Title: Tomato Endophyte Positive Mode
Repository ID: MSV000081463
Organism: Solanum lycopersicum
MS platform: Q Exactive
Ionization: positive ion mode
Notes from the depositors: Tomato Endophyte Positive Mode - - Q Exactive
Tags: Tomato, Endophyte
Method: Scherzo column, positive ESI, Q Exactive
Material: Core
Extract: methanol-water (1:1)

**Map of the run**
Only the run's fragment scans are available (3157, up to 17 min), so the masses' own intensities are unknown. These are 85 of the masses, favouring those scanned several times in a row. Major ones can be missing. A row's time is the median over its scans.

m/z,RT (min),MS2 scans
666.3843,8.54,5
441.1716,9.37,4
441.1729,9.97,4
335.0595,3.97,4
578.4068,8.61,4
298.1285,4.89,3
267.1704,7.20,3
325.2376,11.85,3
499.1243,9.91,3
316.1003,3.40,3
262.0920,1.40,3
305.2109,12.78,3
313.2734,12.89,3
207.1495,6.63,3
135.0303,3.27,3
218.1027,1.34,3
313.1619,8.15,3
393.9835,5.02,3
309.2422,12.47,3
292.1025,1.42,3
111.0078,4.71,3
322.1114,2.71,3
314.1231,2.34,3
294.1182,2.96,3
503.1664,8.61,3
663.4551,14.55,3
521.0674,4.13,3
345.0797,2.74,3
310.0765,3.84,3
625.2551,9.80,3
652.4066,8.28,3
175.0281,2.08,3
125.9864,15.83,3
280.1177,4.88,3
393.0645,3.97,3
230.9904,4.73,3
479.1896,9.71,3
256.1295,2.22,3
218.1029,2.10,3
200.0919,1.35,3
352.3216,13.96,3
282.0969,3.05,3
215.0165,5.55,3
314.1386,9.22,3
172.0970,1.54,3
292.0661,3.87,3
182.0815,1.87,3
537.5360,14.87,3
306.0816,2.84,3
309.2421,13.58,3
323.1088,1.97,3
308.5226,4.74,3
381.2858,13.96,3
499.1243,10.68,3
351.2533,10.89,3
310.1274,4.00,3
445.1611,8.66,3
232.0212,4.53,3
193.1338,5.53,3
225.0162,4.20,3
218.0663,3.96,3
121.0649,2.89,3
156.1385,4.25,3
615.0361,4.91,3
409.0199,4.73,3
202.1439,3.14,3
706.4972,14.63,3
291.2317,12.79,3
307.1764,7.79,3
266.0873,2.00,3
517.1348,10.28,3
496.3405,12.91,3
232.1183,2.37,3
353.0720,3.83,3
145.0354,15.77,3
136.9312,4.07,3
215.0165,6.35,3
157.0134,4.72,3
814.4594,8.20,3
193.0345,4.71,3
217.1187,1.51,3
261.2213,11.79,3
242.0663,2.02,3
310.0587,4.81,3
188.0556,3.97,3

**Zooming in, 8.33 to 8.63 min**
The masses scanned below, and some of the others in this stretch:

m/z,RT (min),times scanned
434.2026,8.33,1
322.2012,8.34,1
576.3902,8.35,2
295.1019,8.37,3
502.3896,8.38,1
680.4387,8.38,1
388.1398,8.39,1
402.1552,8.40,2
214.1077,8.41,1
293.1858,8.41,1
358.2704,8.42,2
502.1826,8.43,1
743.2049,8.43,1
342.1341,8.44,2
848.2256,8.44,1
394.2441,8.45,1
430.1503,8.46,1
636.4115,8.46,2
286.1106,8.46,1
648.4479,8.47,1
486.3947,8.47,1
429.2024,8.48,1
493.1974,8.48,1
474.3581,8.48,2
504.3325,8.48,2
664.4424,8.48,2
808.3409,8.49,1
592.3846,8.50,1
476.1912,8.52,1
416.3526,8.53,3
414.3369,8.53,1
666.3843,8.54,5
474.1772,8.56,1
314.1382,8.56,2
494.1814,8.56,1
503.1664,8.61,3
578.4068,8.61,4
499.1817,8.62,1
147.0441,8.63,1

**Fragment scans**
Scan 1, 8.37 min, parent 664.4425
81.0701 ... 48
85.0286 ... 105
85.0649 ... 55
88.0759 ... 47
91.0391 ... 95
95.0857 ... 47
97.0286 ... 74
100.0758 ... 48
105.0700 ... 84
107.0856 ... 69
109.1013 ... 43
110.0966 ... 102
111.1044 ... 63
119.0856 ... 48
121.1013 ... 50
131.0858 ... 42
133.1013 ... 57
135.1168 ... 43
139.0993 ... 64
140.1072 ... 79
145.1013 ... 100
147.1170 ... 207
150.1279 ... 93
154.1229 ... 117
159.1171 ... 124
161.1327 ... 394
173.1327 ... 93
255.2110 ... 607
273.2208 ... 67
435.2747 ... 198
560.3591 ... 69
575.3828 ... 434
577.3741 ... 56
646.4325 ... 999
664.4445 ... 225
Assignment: Ion formula probably C37H62NO9+.
Annotated peaks: 81.0701 C6H9+; 85.0286 C4H5O2+; 85.0649 C5H9O+; 88.0759 C4H10NO+; 91.0391 C3H7O3+; 95.0857 C7H11+; 97.0286 C5H5O2+; 100.0758 C5H10NO+; 105.0700 C8H9+; 107.0856 C8H11+; 109.1013 C8H13+; 110.0966 C7H12N+; 119.0856 C9H11+; 121.1013 C9H13+; 131.0858 C10H11+; 133.1013 C10H13+; 135.1168 C10H15+; 140.1072 C8H14NO+; 145.1013 C11H13+; 147.1170 C11H15+; 150.1279 C10H16N+; 154.1229 C9H16NO+; 159.1171 C12H15+; 161.1327 C12H17+; 173.1327 C13H17+; 255.2110 C19H27+; 273.2208 C19H29O+; 435.2747 C25H39O6+; 560.3591 C32H50NO7+ (loss of C5H12O2); 575.3828 C33H53NO7+•; 577.3741 C33H53O8+ (loss of C4H9NO); 646.4325 C37H60NO8+ (loss of H2O); 664.4445 precursor

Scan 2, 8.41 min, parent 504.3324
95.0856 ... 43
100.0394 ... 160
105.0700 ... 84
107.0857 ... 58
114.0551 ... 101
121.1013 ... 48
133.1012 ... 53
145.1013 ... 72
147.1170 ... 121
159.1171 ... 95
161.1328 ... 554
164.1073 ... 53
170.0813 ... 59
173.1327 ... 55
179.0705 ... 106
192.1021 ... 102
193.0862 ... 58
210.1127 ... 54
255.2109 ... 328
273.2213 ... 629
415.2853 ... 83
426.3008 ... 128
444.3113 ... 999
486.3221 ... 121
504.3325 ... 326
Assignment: Composition C29H46NO6+; not identified further. Class: Steroids and steroid derivatives.
Annotated peaks: 95.0856 C7H11+; 100.0394 C4H6NO2+; 105.0700 C8H9+; 107.0857 C8H11+; 114.0551 C5H8NO2+; 121.1013 C9H13+; 133.1012 C10H13+; 145.1013 C11H13+; 147.1170 C11H15+; 159.1171 C12H15+; 161.1328 C12H17+; 164.1073 C10H14NO+; 170.0813 C8H12NO3+; 173.1327 C13H17+; 179.0705 C10H11O3+; 192.1021 C11H14NO2+; 193.0862 C11H13O3+; 210.1127 C11H16NO3+; 255.2109 C19H27+; 273.2213 C19H29O+; 415.2853 C26H39O4+ (loss of C3H7NO2); 426.3008 C27H40NO3+ (loss of C2H6O3); 444.3113 C27H42NO4+ (loss of C2H4O2); 486.3221 C29H44NO5+ (loss of H2O); 504.3325 precursor

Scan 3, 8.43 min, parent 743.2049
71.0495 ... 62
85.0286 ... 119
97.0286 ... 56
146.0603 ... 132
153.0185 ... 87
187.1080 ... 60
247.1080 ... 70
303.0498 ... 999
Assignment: Composition C32H39O20+; not identified further. Class: Flavonoids.
Annotated peaks: 71.0495 C4H7O+; 85.0286 C4H5O2+; 97.0286 C5H5O2+; 153.0185 C7H5O4+; 303.0498 C15H11O7+

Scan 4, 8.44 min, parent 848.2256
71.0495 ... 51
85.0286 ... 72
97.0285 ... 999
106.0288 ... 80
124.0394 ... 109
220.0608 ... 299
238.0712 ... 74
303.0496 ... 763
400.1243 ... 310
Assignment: Ion formula probably C38H42NO21+.
Annotated peaks: 71.0495 C4H7O+; 85.0286 C4H5O2+; 97.0285 C5H5O2+; 106.0288 C6H4NO+; 124.0394 C6H6NO2+; 220.0608 C11H10NO4+; 238.0712 C11H12NO5+; 303.0496 C15H11O7+; 400.1243 C17H22NO10+

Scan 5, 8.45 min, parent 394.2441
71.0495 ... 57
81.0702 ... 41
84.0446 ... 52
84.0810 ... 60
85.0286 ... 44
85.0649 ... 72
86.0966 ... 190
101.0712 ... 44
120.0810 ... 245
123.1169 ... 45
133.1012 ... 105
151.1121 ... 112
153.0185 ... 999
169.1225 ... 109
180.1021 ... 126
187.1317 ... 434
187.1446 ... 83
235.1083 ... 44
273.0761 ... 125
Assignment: Ion formula probably C18H36NO8+. This scan alone may not settle the call.
Annotated peaks: 71.0495 C4H7O+; 81.0702 C6H9+; 85.0286 C4H5O2+; 85.0649 C5H9O+; 123.1169 C9H15+; 133.1012 C10H13+; 151.1121 C10H15O+; 153.0185 C7H5O4+; 169.1225 C10H17O2+; 180.1021 C10H14NO2+

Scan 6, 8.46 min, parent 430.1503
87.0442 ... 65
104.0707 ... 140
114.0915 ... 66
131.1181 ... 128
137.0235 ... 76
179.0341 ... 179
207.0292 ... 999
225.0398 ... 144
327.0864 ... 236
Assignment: Likely formula C22H23NO8 ([M+H]+, ion C22H24NO8+).
Annotated peaks: 87.0442 C4H7O2+; 104.0707 C4H10NO2+; 114.0915 C6H12NO+; 137.0235 C7H5O3+; 179.0341 C9H7O4+; 207.0292 C10H7O5+; 225.0398 C10H9O6+; 327.0864 C18H15O6+ (loss of C4H9NO2)

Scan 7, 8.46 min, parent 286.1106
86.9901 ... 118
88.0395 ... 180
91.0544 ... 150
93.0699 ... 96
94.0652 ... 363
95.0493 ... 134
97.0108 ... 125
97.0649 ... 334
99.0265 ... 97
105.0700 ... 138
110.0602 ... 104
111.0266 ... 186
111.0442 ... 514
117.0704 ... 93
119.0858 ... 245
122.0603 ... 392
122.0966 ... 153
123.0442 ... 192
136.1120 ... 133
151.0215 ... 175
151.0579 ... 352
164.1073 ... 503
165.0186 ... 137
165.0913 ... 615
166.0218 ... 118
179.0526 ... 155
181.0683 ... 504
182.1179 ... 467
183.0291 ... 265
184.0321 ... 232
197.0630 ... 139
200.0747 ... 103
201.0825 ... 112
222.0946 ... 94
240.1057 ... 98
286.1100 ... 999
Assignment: Ion formula probably C13H20NO4S+. This scan alone may not settle the call.
Annotated peaks: 86.9901 C3H3OS+ (loss of C10H17NO3); 88.0395 C3H6NO2+ (loss of C10H14O2S); 91.0544 C7H7+ (loss of C6H13NO4S); 93.0699 C7H9+ (loss of C6H11NO4S); 94.0652 C6H8N+ (loss of C7H12O4S); 95.0493 C6H7O+ (loss of C7H13NO3S); 97.0108 C5H5S+ (loss of C8H15NO4); 97.0649 C6H9O+ (loss of C7H11NO3S); 99.0265 C5H7S+ (loss of C8H13NO4); 105.0700 C8H9+ (loss of C5H11NO4S); 110.0602 C6H8NO+ (loss of C7H12O3S); 111.0266 C6H7S+ (loss of C7H13NO4); 111.0442 C6H7O2+ (loss of C7H13NO2S); 117.0704 C9H9+ (loss of C4H11NO4S); 119.0858 C9H11+ (loss of C4H9NO4S); 122.0603 C7H8NO+ (loss of C6H12O3S); 122.0966 C8H12N+ (loss of C5H8O4S); 123.0442 C7H7O2+ (loss of C6H13NO2S); 136.1120 C9H14N+ (loss of C4H6O4S); 151.0215 C8H7OS+ (loss of C5H13NO3); 151.0579 C9H11S+ (loss of C4H9NO4); 164.1073 C10H14NO+ (loss of C3H6O3S); 165.0186 C8H5O4+; 165.0913 C10H13O2+ (loss of C3H7NO2S); 179.0526 C10H11OS+ (loss of C3H9NO3); 181.0683 C10H13OS+ (loss of C3H7NO3); 182.1179 C10H16NO2+ (loss of C3H4O2S); 197.0630 C10H13O2S+ (loss of C3H7NO2); 200.0747 C9H14NO2S+ (loss of C4H6O2); 222.0946 C12H16NOS+ (loss of CH2O2 + H2O); 240.1057 C12H18NO2S+ (loss of CH2O2); 286.1100 precursor

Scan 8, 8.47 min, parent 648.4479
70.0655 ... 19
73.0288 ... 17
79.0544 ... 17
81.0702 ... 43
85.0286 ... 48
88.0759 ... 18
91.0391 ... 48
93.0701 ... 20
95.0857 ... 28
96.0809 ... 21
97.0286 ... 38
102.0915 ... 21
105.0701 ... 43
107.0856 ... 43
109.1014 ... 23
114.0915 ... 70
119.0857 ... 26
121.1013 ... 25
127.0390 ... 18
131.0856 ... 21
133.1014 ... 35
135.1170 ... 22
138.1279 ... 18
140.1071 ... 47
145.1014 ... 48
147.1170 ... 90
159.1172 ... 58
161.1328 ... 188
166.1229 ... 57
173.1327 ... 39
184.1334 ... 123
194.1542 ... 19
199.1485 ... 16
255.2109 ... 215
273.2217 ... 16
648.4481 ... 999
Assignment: Likely formula C37H61NO8 ([M+H]+, ion C37H62NO8+). Class: Steroids and steroid derivatives.
Annotated peaks: 70.0655 C4H8N+; 73.0288 C3H5O2+; 79.0544 C6H7+; 81.0702 C6H9+; 85.0286 C4H5O2+; 88.0759 C4H10NO+; 91.0391 C3H7O3+; 93.0701 C7H9+; 95.0857 C7H11+; 96.0809 C6H10N+; 97.0286 C5H5O2+; 102.0915 C5H12NO+; 105.0701 C8H9+; 107.0856 C8H11+; 109.1014 C8H13+; 114.0915 C6H12NO+; 119.0857 C9H11+; 121.1013 C9H13+; 127.0390 C6H7O3+; 131.0856 C10H11+; 133.1014 C10H13+; 135.1170 C10H15+; 138.1279 C9H16N+; 140.1071 C8H14NO+; 145.1014 C11H13+; 147.1170 C11H15+; 159.1172 C12H15+; 161.1328 C12H17+; 166.1229 C10H16NO+; 173.1327 C13H17+; 184.1334 C10H18NO2+; 194.1542 C12H20NO+; 199.1485 C15H19+; 255.2109 C19H27+; 273.2217 C19H29O+; 648.4481 precursor

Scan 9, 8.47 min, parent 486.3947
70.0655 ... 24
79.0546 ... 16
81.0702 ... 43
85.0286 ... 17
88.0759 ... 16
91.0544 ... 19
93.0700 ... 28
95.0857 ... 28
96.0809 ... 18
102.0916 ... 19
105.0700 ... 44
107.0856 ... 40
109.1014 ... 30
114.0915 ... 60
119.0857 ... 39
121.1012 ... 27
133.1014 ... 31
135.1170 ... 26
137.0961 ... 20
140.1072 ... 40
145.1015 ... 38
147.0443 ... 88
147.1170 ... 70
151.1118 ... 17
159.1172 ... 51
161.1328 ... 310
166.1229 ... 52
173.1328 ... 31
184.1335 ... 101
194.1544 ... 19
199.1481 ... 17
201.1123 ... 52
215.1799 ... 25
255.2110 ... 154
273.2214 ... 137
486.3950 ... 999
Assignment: Ion formula probably C31H52NO3+.
Annotated peaks: 70.0655 C4H8N+; 79.0546 C6H7+; 81.0702 C6H9+; 85.0286 C4H5O2+; 88.0759 C4H10NO+; 91.0544 C7H7+; 93.0700 C7H9+; 95.0857 C7H11+; 96.0809 C6H10N+; 102.0916 C5H12NO+; 105.0700 C8H9+; 107.0856 C8H11+; 109.1014 C8H13+; 114.0915 C6H12NO+; 119.0857 C9H11+; 121.1012 C9H13+; 133.1014 C10H13+; 135.1170 C10H15+; 137.0961 C9H13O+; 140.1072 C8H14NO+; 145.1015 C11H13+; 147.0443 C9H7O2+; 147.1170 C11H15+; 151.1118 C10H15O+; 159.1172 C12H15+; 161.1328 C12H17+; 166.1229 C10H16NO+; 173.1328 C13H17+; 184.1335 C10H18NO2+; 194.1544 C12H20NO+; 199.1481 C15H19+; 215.1799 C16H23+; 255.2110 C19H27+; 273.2214 C19H29O+; 486.3950 precursor

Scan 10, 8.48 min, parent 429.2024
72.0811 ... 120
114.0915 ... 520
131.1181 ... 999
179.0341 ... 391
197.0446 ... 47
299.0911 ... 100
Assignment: Tentative formulas, best first: C23H29N2O6+ 0.82; C19H30KN6O3+ 0.09. Top candidate: [M+H]+ of C23H28N2O6. Assuming C23H29N2O6+: peaks explained: 299.0911 C17H15O5+, 197.0446 C9H9O5+, 179.0341 C9H7O4+, 131.1181 C6H15N2O+, 114.0915 C6H12NO+, 72.0811 C4H10N+.

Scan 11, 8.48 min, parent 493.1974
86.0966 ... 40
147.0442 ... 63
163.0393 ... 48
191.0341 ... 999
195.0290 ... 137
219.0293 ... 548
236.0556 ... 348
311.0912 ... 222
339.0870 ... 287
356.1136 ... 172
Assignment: Composition C27H29N2O7+; not identified further.
Annotated peaks: 86.0966 C5H12N+; 147.0442 C9H7O2+; 163.0393 C9H7O3+; 191.0341 C10H7O4+; 195.0290 C9H7O5+; 219.0293 C11H7O5+; 236.0556 C11H10NO5+; 311.0912 C18H15O5+ (loss of C9H14N2O2); 339.0870 C19H15O6+ (loss of C8H14N2O); 356.1136 C19H18NO6+ (loss of C8H11NO)

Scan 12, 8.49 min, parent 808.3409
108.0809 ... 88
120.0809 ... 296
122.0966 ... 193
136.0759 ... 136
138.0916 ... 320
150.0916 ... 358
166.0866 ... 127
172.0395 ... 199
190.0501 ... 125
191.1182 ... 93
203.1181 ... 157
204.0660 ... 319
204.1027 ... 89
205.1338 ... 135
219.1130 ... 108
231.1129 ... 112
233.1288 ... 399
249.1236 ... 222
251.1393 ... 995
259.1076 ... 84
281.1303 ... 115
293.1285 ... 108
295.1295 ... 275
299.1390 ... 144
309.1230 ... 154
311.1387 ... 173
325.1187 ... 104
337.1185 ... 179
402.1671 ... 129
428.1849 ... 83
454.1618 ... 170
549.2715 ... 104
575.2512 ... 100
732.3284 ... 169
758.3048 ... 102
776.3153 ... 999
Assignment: Ion formula probably C40H50N5O13+.
Annotated peaks: 108.0809 C7H10N+; 120.0809 C8H10N+; 122.0966 C8H12N+; 136.0759 C8H10NO+; 138.0916 C8H12NO+; 150.0916 C9H12NO+; 166.0866 C9H12NO2+; 172.0395 C10H6NO2+; 190.0501 C10H8NO3+; 191.1182 C11H15N2O+; 203.1181 C12H15N2O+; 204.0660 C11H10NO3+; 204.1027 C12H14NO2+; 205.1338 C12H17N2O+; 219.1130 C12H15N2O2+; 231.1129 C13H15N2O2+; 233.1288 C13H17N2O2+; 249.1236 C13H17N2O3+; 251.1393 C13H19N2O3+; 259.1076 C14H15N2O3+; 293.1285 C18H17N2O2+; 295.1295 C14H19N2O5+; 299.1390 C17H19N2O3+; 309.1230 C18H17N2O3+; 311.1387 C18H19N2O3+; 325.1187 C18H17N2O4+; 337.1185 C19H17N2O4+; 402.1671 C20H24N3O6+; 454.1618 C23H24N3O7+; 732.3284 C38H46N5O10+ (loss of C2H4O3); 758.3048 C39H44N5O11+; 776.3153 C39H46N5O12+ (loss of CH4O)

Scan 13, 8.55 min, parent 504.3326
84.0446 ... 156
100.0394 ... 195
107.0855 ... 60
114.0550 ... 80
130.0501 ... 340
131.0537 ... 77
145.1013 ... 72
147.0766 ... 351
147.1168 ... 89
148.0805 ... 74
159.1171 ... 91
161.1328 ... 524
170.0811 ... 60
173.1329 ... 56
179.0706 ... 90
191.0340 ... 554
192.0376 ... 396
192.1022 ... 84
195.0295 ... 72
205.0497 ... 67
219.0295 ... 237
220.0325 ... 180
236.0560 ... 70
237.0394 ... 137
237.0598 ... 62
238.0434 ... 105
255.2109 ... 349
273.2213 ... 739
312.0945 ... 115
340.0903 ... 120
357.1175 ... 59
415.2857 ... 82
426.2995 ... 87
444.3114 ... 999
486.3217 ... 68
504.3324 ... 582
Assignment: Likely formula C29H45NO6 ([M+H]+, ion C29H46NO6+). Class: Steroids and steroid derivatives.
Candidates for C29H45NO6 [M+H]+, with the chance of each: CC(=O)OC1CC(C(=O)O)CNC12OC1CC3C4CCC5CC(O)CCC5(C)C4CCC3(C)C1C2C (in silico): 0.14; CC(=O)OC1CCC2(C)C(CCC3C2CCC2(C)C3CC3OC4(NCC(C(=O)O)CC4O)C(C)C32)C1 (in silico): 0.04; not listed: 0.82
Annotated peaks: 84.0446 C4H6NO+; 100.0394 C4H6NO2+; 107.0855 C8H11+; 114.0550 C5H8NO2+; 130.0501 C5H8NO3+; 145.1013 C11H13+; 147.1168 C11H15+; 159.1171 C12H15+; 161.1328 C12H17+; 170.0811 C8H12NO3+; 173.1329 C13H17+; 179.0706 C10H11O3+; 191.0340 C10H7O4+; 192.1022 C11H14NO2+; 195.0295 C9H7O5+; 205.0497 C11H9O4+; 219.0295 C11H7O5+; 236.0560 C11H10NO5+; 237.0394 C11H9O6+; 255.2109 C19H27+; 273.2213 C19H29O+; 415.2857 C26H39O4+ (loss of C3H7NO2); 426.2995 C27H40NO3+ (loss of C2H6O3); 444.3114 C27H42NO4+ (loss of C2H4O2); 486.3217 C29H44NO5+ (loss of H2O); 504.3324 precursor

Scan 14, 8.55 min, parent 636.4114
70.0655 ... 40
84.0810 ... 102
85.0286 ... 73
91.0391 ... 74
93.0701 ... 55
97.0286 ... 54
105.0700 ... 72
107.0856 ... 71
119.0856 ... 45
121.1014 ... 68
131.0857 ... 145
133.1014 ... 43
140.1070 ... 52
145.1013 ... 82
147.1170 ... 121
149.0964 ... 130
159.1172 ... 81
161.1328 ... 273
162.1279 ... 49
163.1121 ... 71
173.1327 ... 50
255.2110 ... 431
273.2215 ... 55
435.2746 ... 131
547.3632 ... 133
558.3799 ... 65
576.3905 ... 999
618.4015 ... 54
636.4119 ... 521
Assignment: Composition C35H58NO9+; not identified further. Class: Steroids and steroid derivatives.
Annotated peaks: 70.0655 C4H8N+; 84.0810 C5H10N+; 85.0286 C4H5O2+; 91.0391 C3H7O3+; 93.0701 C7H9+; 97.0286 C5H5O2+; 105.0700 C8H9+; 107.0856 C8H11+; 119.0856 C9H11+; 121.1014 C9H13+; 131.0857 C10H11+; 133.1014 C10H13+; 140.1070 C8H14NO+; 145.1013 C11H13+; 147.1170 C11H15+; 149.0964 C10H13O+; 159.1172 C12H15+; 161.1328 C12H17+; 162.1279 C11H16N+; 163.1121 C11H15O+; 173.1327 C13H17+; 255.2110 C19H27+; 273.2215 C19H29O+; 435.2746 C25H39O6+; 547.3632 C32H51O7+ (loss of C3H7NO2); 558.3799 C33H52NO6+ (loss of C2H6O3); 576.3905 C33H54NO7+ (loss of C2H4O2); 618.4015 C35H56NO8+ (loss of H2O); 636.4119 precursor

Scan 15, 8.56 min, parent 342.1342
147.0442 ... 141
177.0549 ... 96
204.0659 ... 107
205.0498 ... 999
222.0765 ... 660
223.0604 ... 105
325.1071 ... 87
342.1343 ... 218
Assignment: Composition C19H20NO5+; not identified further. Class: Flavonoids.
Annotated peaks: 147.0442 C9H7O2+ (loss of C10H13NO3); 177.0549 C10H9O3+ (loss of C9H11NO2); 204.0659 C11H10NO3+ (loss of C8H10O2); 205.0498 C11H9O4+ (loss of C8H11NO); 222.0765 C11H12NO4+ (loss of C8H8O); 223.0604 C11H11O5+ (loss of C8H9N); 325.1071 C19H17O5+ (loss of NH3); 342.1343 precursor

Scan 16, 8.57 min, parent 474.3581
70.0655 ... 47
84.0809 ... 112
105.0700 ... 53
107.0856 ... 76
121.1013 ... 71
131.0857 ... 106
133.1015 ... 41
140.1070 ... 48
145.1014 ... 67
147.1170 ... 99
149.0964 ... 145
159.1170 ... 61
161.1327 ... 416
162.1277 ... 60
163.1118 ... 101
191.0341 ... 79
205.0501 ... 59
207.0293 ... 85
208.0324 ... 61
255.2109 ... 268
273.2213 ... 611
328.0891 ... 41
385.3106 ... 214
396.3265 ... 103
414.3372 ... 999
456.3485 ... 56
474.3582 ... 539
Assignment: Composition C29H48NO4+; not identified further. Class: Steroids and steroid derivatives.
Annotated peaks: 70.0655 C4H8N+; 84.0809 C5H10N+; 105.0700 C8H9+; 107.0856 C8H11+; 121.1013 C9H13+; 131.0857 C10H11+; 133.1015 C10H13+; 140.1070 C8H14NO+; 145.1014 C11H13+; 147.1170 C11H15+; 149.0964 C10H13O+; 159.1170 C12H15+; 161.1327 C12H17+; 162.1277 C11H16N+; 163.1118 C11H15O+; 191.0341 C10H7O4+; 205.0501 C11H9O4+; 255.2109 C19H27+; 273.2213 C19H29O+; 385.3106 C26H41O2+ (loss of C3H7NO2); 396.3265 C27H42NO+ (loss of C2H6O3); 414.3372 C27H44NO2+ (loss of C2H4O2); 456.3485 C29H46NO3+ (loss of H2O); 474.3582 precursor

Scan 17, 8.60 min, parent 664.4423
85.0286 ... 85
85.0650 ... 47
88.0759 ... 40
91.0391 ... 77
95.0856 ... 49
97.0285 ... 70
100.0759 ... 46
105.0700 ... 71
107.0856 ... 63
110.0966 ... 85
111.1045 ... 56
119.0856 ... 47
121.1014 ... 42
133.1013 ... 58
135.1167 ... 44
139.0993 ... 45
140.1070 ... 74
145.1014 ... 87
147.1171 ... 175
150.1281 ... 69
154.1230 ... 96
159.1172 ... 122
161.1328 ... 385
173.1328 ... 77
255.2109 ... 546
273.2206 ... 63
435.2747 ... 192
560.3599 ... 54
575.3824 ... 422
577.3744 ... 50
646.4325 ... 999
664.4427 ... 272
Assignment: Ion formula probably C37H62NO9+.
Annotated peaks: 85.0286 C4H5O2+; 85.0650 C5H9O+; 88.0759 C4H10NO+; 91.0391 C3H7O3+; 95.0856 C7H11+; 97.0285 C5H5O2+; 100.0759 C5H10NO+; 105.0700 C8H9+; 107.0856 C8H11+; 110.0966 C7H12N+; 119.0856 C9H11+; 121.1014 C9H13+; 133.1013 C10H13+; 135.1167 C10H15+; 140.1070 C8H14NO+; 145.1014 C11H13+; 147.1171 C11H15+; 150.1281 C10H16N+; 154.1230 C9H16NO+; 159.1172 C12H15+; 161.1328 C12H17+; 173.1328 C13H17+; 255.2109 C19H27+; 435.2747 C25H39O6+; 560.3599 C32H50NO7+ (loss of C5H12O2); 575.3824 C33H53NO7+•; 577.3744 C33H53O8+ (loss of C4H9NO); 646.4325 C37H60NO8+ (loss of H2O); 664.4427 precursor

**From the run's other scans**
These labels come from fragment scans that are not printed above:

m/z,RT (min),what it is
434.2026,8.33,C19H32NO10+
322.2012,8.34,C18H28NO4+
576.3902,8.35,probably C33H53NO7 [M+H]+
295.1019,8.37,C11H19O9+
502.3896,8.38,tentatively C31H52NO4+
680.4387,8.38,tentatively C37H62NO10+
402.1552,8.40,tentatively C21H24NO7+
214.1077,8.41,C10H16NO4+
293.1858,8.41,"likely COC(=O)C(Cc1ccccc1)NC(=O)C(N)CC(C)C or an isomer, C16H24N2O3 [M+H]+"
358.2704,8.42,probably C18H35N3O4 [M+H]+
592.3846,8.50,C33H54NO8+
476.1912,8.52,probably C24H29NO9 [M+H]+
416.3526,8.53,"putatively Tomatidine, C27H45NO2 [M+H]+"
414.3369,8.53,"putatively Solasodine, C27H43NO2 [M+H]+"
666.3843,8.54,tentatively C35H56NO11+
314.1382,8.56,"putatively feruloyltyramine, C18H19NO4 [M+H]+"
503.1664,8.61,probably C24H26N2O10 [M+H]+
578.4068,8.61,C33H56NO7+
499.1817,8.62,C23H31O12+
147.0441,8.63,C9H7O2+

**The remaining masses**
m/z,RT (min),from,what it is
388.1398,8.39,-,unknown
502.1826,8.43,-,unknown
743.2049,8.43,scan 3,C32H39O20+
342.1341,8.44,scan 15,C19H20NO5+
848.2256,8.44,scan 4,tentatively C38H42NO21+
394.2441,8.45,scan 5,tentatively C18H36NO8+
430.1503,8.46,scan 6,probably C22H23NO8 [M+H]+
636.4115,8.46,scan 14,C35H58NO9+
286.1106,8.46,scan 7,tentatively C13H20NO4S+
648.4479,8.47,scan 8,probably C37H61NO8 [M+H]+
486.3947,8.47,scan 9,tentatively C31H52NO3+
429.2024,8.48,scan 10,unknown
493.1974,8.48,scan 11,C27H29N2O7+
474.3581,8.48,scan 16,C29H48NO4+
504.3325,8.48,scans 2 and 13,probably C29H45NO6 [M+H]+
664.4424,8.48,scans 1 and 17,tentatively C37H62NO9+
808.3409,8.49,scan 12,tentatively C40H50N5O13+
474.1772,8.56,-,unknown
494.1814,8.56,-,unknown